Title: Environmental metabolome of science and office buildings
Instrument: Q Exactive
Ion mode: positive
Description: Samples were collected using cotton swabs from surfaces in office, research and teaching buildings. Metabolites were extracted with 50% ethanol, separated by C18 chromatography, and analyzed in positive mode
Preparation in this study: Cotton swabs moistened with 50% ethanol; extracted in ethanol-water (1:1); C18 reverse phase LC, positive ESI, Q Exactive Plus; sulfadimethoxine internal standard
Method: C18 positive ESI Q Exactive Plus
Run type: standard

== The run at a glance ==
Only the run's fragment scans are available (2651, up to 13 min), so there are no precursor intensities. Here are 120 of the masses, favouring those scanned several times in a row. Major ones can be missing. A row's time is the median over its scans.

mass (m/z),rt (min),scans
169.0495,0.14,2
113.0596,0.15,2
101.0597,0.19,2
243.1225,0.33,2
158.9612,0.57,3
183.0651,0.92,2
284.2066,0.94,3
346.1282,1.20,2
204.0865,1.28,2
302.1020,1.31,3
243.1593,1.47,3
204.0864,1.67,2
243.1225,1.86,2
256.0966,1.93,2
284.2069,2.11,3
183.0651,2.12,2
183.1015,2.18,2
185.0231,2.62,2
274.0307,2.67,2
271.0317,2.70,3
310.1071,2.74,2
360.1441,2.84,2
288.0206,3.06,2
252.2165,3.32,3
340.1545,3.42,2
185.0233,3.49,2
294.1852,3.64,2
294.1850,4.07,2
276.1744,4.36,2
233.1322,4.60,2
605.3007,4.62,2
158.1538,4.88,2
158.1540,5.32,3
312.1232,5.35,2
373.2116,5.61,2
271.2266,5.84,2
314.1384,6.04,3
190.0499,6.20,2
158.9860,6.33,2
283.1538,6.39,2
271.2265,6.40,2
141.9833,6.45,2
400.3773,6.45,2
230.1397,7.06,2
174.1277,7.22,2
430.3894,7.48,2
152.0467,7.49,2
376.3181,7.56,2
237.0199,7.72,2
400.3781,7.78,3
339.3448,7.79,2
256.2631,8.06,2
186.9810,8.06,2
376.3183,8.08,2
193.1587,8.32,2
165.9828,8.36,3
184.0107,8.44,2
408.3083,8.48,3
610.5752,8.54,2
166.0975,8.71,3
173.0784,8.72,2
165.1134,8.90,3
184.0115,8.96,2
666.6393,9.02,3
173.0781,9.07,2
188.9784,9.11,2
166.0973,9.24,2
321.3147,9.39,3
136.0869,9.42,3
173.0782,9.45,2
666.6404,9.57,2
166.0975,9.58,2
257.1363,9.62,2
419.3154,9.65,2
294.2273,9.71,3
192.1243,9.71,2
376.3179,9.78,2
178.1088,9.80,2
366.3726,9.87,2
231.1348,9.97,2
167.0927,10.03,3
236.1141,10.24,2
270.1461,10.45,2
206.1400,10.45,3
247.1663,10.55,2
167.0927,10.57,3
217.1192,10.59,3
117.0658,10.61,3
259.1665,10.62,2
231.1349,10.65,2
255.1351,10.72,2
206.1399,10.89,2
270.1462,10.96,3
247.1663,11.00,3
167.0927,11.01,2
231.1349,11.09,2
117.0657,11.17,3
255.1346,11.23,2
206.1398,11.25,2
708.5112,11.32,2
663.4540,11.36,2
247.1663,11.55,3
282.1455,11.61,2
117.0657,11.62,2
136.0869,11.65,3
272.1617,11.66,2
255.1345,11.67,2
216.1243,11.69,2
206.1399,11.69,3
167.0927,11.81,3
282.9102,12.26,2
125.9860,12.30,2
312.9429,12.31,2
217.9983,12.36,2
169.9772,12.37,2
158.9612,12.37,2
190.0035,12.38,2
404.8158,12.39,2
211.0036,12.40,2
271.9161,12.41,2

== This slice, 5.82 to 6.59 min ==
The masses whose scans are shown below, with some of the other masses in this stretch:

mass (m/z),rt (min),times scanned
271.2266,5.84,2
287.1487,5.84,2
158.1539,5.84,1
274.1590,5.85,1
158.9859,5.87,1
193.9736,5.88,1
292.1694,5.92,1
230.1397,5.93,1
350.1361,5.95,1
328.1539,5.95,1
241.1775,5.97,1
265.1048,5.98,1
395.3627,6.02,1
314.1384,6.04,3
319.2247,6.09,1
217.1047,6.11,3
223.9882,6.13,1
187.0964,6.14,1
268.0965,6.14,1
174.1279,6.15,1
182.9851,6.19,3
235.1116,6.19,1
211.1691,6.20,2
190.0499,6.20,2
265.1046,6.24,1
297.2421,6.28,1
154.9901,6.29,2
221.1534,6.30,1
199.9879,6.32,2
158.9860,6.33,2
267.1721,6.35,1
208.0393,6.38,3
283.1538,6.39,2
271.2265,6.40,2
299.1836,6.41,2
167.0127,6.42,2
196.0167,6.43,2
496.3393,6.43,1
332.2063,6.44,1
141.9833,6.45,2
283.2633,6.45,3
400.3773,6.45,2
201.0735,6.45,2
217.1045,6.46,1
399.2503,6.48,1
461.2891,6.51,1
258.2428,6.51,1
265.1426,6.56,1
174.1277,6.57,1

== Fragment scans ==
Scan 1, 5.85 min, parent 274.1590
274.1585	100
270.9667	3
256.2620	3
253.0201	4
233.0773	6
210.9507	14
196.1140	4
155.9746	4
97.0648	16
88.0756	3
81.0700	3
Composition C20H20N+; not identified further. Another ion of the same compound would help confirm this.

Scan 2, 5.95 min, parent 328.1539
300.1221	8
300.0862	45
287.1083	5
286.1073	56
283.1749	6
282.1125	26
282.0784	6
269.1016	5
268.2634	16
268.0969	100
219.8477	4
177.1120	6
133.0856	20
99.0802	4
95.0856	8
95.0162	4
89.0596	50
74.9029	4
Best ion formula, uncertain: C19H22NO4+. Another ion of the same compound would help confirm this.
Peak assignments: m/z 300.1221 C17H18NO4+ (loss of C2H4); m/z 286.1073 C16H16NO4+ (loss of C3H6); m/z 282.1125 C17H16NO3+ (loss of C2H6O); m/z 268.0969 C16H14NO3+ (loss of C3H8O); m/z 99.0802 C6H11O+; m/z 95.0856 C7H11+

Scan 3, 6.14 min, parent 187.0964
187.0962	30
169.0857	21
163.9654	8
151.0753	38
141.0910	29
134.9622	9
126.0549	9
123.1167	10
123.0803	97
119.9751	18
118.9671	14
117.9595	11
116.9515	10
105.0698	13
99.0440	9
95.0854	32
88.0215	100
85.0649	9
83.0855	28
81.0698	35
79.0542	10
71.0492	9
Ion C9H15O4+, likely [M+H]+ of C9H14O4; structure open.
Peak assignments: m/z 187.0962 C9H15O4+ precursor; m/z 169.0857 C9H13O3+ (loss of H2O); m/z 151.0753 C9H11O2+ (loss of 2 H2O); m/z 141.0910 C8H13O2+ (loss of CH2O2); m/z 123.0803 C8H11O+ (loss of CH2O2 + H2O); m/z 105.0698 C8H9+; m/z 99.0440 C5H7O2+ (loss of C4H8O2); m/z 95.0854 C7H11+ (loss of C2H4O4); m/z 85.0649 C5H9O+; m/z 83.0855 C6H11+; m/z 81.0698 C6H9+; m/z 79.0542 C6H7+; m/z 71.0492 C4H7O+

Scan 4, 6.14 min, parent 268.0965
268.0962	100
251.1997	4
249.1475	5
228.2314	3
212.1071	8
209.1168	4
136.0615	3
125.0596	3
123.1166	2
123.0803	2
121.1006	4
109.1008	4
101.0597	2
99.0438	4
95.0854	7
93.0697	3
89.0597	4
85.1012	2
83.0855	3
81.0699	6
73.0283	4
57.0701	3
Best ion formula, uncertain: C16H14NO3+. This spectrum alone may not be enough to confirm it.

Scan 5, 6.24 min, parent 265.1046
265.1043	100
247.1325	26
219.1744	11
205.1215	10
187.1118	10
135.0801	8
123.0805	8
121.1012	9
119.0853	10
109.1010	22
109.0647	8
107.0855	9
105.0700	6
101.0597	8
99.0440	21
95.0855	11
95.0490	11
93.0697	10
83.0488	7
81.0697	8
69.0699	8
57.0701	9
Ion C12H18NaO5+, likely [M+Na]+ of C12H18O5; structure open. A better scan would help confirm this.
Peak assignments: m/z 265.1043 C12H18NaO5+ precursor; m/z 135.0801 C9H11O+; m/z 123.0805 C8H11O+; m/z 121.1012 C9H13+; m/z 119.0853 C9H11+; m/z 109.1010 C8H13+; m/z 109.0647 C7H9O+; m/z 107.0855 C8H11+; m/z 105.0700 C8H9+; m/z 101.0597 C5H9O2+; m/z 99.0440 C5H7O2+; m/z 95.0855 C7H11+; m/z 95.0490 C6H7O+; m/z 93.0697 C7H9+; m/z 83.0488 C5H7O+; m/z 81.0697 C6H9+; m/z 69.0699 C5H9+; m/z 57.0701 C4H9+

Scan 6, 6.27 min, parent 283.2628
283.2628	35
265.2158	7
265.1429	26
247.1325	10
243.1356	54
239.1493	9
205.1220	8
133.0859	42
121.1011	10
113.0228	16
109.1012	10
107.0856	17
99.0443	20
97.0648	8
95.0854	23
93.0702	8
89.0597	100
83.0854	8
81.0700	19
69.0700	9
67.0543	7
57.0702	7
Ion C18H35O2+, likely [M+H]+ of C18H34O2; structure open.
Peak assignments: m/z 283.2628 C18H35O2+ precursor; m/z 121.1011 C9H13+; m/z 109.1012 C8H13+; m/z 107.0856 C8H11+; m/z 99.0443 C5H7O2+; m/z 97.0648 C6H9O+; m/z 95.0854 C7H11+; m/z 93.0702 C7H9+; m/z 83.0854 C6H11+; m/z 81.0700 C6H9+; m/z 69.0700 C5H9+; m/z 67.0543 C5H7+; m/z 57.0702 C4H9+

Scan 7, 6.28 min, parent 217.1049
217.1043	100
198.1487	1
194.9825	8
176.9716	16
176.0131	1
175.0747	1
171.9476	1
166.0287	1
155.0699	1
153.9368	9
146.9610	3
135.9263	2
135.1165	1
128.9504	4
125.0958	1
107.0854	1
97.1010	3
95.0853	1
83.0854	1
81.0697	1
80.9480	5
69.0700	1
Best ion formula, uncertain: C8H18NaO5+. This spectrum alone may not be enough to confirm it.

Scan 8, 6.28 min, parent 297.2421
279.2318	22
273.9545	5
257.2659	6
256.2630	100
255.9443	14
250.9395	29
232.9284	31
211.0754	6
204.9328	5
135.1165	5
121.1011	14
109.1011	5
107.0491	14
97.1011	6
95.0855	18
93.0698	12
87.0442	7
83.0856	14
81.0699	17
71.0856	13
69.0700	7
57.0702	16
Composition C18H33O3+; not identified further.

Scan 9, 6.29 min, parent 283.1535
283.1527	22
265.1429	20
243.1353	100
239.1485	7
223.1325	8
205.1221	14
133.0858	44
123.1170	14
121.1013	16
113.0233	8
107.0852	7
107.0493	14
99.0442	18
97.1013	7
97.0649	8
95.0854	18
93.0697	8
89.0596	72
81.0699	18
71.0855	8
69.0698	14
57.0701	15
Ion C15H23O5+, likely [M+H]+ of C15H22O5; structure open.
Peak assignments: m/z 283.1527 C15H23O5+ precursor; m/z 265.1429 C15H21O4+ (loss of H2O); m/z 223.1325 C13H19O3+ (loss of C2H4O2); m/z 205.1221 C13H17O2+ (loss of C2H6O3); m/z 133.0858 C6H13O3+; m/z 123.1170 C9H15+; m/z 121.1013 C9H13+; m/z 113.0233 C5H5O3+; m/z 107.0852 C8H11+; m/z 107.0493 C7H7O+; m/z 99.0442 C5H7O2+; m/z 97.1013 C7H13+; m/z 97.0649 C6H9O+; m/z 95.0854 C7H11+; m/z 93.0697 C7H9+; m/z 89.0596 C4H9O2+; m/z 81.0699 C6H9+; m/z 71.0855 C5H11+; m/z 69.0698 C5H9+; m/z 57.0701 C4H9+

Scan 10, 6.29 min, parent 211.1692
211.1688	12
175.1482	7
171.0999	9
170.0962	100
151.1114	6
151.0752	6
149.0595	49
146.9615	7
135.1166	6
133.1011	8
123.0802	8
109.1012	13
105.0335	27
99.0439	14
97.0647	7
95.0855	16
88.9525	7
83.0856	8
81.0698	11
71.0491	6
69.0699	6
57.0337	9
Ion C13H23O2+, likely [M+H]+ of C13H22O2; structure open. Some main peaks are unassigned, so the spectrum may be mixed.

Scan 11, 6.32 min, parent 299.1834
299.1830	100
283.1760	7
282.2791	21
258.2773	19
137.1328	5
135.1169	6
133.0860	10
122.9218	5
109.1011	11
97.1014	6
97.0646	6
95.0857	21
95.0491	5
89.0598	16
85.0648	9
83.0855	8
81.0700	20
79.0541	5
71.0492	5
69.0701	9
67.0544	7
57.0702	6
Small ions: 137.1328 C10H17+, 135.1169 C10H15+, 133.0860 C6H13O3+, 109.1011 C8H13+, 97.1014 C7H13+, 97.0646 C6H9O+, 95.0857 C7H11+, 95.0491 C6H7O+, 89.0598 C4H9O2+, 85.0648 C5H9O+, 83.0855 C6H11+, 81.0700 C6H9+, 79.0541 C6H7+, 71.0492 C4H7O+, 69.0701 C5H9+, 67.0544 C5H7+, 57.0702 C4H9+. No confident formula. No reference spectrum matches.

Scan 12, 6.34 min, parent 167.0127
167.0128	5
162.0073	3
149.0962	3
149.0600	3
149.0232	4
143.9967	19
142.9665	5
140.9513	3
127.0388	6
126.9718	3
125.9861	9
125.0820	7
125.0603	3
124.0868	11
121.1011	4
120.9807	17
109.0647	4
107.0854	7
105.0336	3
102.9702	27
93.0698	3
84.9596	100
Likely inorganic or metal-containing ion.

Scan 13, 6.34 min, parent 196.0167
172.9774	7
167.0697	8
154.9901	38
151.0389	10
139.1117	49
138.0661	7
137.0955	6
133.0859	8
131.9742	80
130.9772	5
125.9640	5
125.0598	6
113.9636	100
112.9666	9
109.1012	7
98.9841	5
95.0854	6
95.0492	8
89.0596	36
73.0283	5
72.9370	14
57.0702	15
Probably not a sample metabolite as such: iron adduct ion, FeC6H10N3O+. A better scan would help confirm this.

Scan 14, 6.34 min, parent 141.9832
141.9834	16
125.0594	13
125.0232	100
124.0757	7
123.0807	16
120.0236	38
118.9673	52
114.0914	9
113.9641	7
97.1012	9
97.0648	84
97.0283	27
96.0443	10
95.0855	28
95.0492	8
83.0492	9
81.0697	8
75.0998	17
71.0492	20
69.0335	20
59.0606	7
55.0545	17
Probably not a sample metabolite as such: chromium adduct ion, CrC2H6N2O2+. A better scan would help confirm this.

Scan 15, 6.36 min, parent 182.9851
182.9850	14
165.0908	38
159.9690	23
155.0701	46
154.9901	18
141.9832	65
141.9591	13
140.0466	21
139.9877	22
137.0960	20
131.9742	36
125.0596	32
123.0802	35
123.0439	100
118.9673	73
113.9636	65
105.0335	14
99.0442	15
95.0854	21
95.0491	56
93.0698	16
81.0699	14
Likely inorganic or metal-containing ion. A better scan would help confirm this.

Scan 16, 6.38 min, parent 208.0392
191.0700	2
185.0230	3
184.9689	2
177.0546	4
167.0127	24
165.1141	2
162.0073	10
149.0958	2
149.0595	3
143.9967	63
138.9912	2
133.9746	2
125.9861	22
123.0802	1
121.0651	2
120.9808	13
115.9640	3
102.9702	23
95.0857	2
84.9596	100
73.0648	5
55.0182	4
Probably not a sample metabolite as such: calcium adduct ion, CaC7H10N3O2+.

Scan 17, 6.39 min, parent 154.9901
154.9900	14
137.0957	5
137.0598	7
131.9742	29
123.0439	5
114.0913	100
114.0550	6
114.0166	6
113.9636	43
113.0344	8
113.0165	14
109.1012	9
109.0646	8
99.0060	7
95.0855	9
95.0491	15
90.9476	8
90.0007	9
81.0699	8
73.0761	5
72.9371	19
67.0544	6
No confident formula. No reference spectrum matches.

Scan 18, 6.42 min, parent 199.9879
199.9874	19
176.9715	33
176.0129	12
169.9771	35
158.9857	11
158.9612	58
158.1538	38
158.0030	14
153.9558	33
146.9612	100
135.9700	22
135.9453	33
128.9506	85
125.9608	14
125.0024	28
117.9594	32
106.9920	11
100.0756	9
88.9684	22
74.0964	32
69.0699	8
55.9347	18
Probably not a sample metabolite as such: iron adduct ion, FeC5H8N2O3+.

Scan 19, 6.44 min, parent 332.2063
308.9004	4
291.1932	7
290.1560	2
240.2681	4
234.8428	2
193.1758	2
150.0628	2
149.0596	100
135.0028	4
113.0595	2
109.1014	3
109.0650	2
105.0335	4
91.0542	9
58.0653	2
Best ion formula, uncertain: C16H30NO6+. This spectrum alone may not be enough to confirm it.
Peak assignments: m/z 149.0596 C9H9O2+; m/z 91.0542 C7H7+

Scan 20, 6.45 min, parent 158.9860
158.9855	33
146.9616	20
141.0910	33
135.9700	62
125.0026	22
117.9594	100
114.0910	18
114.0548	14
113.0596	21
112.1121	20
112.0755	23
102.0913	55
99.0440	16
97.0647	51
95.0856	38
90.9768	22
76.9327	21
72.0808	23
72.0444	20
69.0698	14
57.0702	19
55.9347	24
Likely inorganic or metal-containing ion. A better scan would help confirm this.

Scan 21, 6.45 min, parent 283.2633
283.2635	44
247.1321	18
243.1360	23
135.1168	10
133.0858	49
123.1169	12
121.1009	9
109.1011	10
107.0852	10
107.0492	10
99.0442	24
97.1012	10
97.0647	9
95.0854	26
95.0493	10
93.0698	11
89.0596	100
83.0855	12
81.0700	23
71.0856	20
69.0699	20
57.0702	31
Ion C18H35O2+, likely [M+H]+ of C18H34O2; structure open.
Peak assignments: m/z 283.2635 C18H35O2+ precursor; m/z 135.1168 C10H15+; m/z 123.1169 C9H15+; m/z 121.1009 C9H13+; m/z 109.1011 C8H13+; m/z 107.0852 C8H11+; m/z 99.0442 C5H7O2+; m/z 97.1012 C7H13+; m/z 97.0647 C6H9O+; m/z 95.0854 C7H11+; m/z 95.0493 C6H7O+; m/z 93.0698 C7H9+; m/z 83.0855 C6H11+; m/z 81.0700 C6H9+; m/z 71.0856 C5H11+; m/z 69.0699 C5H9+; m/z 57.0702 C4H9+

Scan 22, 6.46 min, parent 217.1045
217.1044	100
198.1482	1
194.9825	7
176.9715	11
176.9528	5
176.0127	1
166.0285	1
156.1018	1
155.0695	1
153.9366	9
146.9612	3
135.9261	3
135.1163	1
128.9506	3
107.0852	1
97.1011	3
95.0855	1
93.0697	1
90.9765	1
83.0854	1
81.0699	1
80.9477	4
Best ion formula, uncertain: C8H18NaO5+. This spectrum alone may not be enough to confirm it.

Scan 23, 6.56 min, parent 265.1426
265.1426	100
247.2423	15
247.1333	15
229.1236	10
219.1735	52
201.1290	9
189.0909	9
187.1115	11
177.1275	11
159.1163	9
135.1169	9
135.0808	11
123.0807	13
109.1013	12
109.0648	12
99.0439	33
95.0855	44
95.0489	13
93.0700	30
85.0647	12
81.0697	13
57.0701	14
Best ion formula, uncertain: C15H21O4+.
Peak assignments: m/z 265.1426 C15H21O4+ precursor; m/z 247.1333 C15H19O3+ (loss of H2O); m/z 189.0909 C12H13O2+ (loss of C3H8O2); m/z 187.1115 C13H15O+ (loss of C2H6O3); m/z 177.1275 C12H17O+ (loss of C3H4O3); m/z 159.1163 C12H15+; m/z 135.1169 C10H15+; m/z 135.0808 C9H11O+; m/z 123.0807 C8H11O+; m/z 109.1013 C8H13+; m/z 109.0648 C7H9O+; m/z 99.0439 C5H7O2+; m/z 95.0855 C7H11+; m/z 95.0489 C6H7O+; m/z 93.0700 C7H9+; m/z 85.0647 C5H9O+; m/z 81.0697 C6H9+; m/z 57.0701 C4H9+

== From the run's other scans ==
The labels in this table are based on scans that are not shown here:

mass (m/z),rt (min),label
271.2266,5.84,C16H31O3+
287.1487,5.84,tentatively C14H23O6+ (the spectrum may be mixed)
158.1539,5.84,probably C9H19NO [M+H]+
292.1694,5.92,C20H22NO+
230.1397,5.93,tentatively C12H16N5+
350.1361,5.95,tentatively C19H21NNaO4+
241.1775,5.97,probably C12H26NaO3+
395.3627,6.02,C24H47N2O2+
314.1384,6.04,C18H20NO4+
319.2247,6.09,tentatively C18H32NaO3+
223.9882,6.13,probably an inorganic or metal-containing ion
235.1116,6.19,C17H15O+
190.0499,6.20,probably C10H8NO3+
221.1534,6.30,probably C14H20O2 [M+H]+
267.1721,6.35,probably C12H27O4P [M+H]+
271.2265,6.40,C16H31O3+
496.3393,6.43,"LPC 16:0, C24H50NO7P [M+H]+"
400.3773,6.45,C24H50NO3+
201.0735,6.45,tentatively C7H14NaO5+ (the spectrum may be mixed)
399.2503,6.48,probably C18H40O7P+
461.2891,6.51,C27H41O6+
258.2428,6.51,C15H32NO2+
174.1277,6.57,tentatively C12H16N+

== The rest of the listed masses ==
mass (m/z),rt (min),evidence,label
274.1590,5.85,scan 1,probably C20H20N+
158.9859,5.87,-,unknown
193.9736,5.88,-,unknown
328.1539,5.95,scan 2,tentatively C19H22NO4+
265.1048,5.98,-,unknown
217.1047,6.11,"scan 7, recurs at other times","tentatively C8H18NaO5+ (perhaps background, or a peak's tail)"
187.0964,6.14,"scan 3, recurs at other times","probably C9H14O4 [M+H]+ (perhaps background, or a peak's tail)"
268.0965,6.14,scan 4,tentatively C16H14NO3+
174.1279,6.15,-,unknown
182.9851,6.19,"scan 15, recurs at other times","probably an inorganic or metal-containing ion (perhaps background, or a peak's tail)"
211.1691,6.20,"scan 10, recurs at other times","probably C13H22O2 [M+H]+ (the spectrum may be mixed) (perhaps background, or a peak's tail)"
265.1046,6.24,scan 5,probably C12H18O5 [M+Na]+
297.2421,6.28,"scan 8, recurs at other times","probably C18H33O3+ (perhaps background, or a peak's tail)"
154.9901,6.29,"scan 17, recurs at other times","unknown (perhaps background, or a peak's tail)"
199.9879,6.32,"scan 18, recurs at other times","probably an iron adduct ion (perhaps background, or a peak's tail)"
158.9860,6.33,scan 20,probably an inorganic or metal-containing ion
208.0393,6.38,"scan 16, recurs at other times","probably a calcium adduct ion (perhaps background, or a peak's tail)"
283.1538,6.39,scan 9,probably C15H22O5 [M+H]+
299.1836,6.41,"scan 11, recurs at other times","unknown (perhaps background, or a peak's tail)"
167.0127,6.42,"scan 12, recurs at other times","probably an inorganic or metal-containing ion (perhaps background, or a peak's tail)"
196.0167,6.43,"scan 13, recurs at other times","probably an iron adduct ion (perhaps background, or a peak's tail)"
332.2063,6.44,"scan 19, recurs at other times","tentatively C16H30NO6+ (perhaps background, or a peak's tail)"
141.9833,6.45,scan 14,probably a chromium adduct ion
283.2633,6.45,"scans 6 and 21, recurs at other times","probably C18H34O2 [M+H]+ (perhaps background, or a peak's tail)"
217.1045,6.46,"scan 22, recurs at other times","tentatively C8H18NaO5+ (perhaps background, or a peak's tail)"
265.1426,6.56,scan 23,tentatively C15H21O4+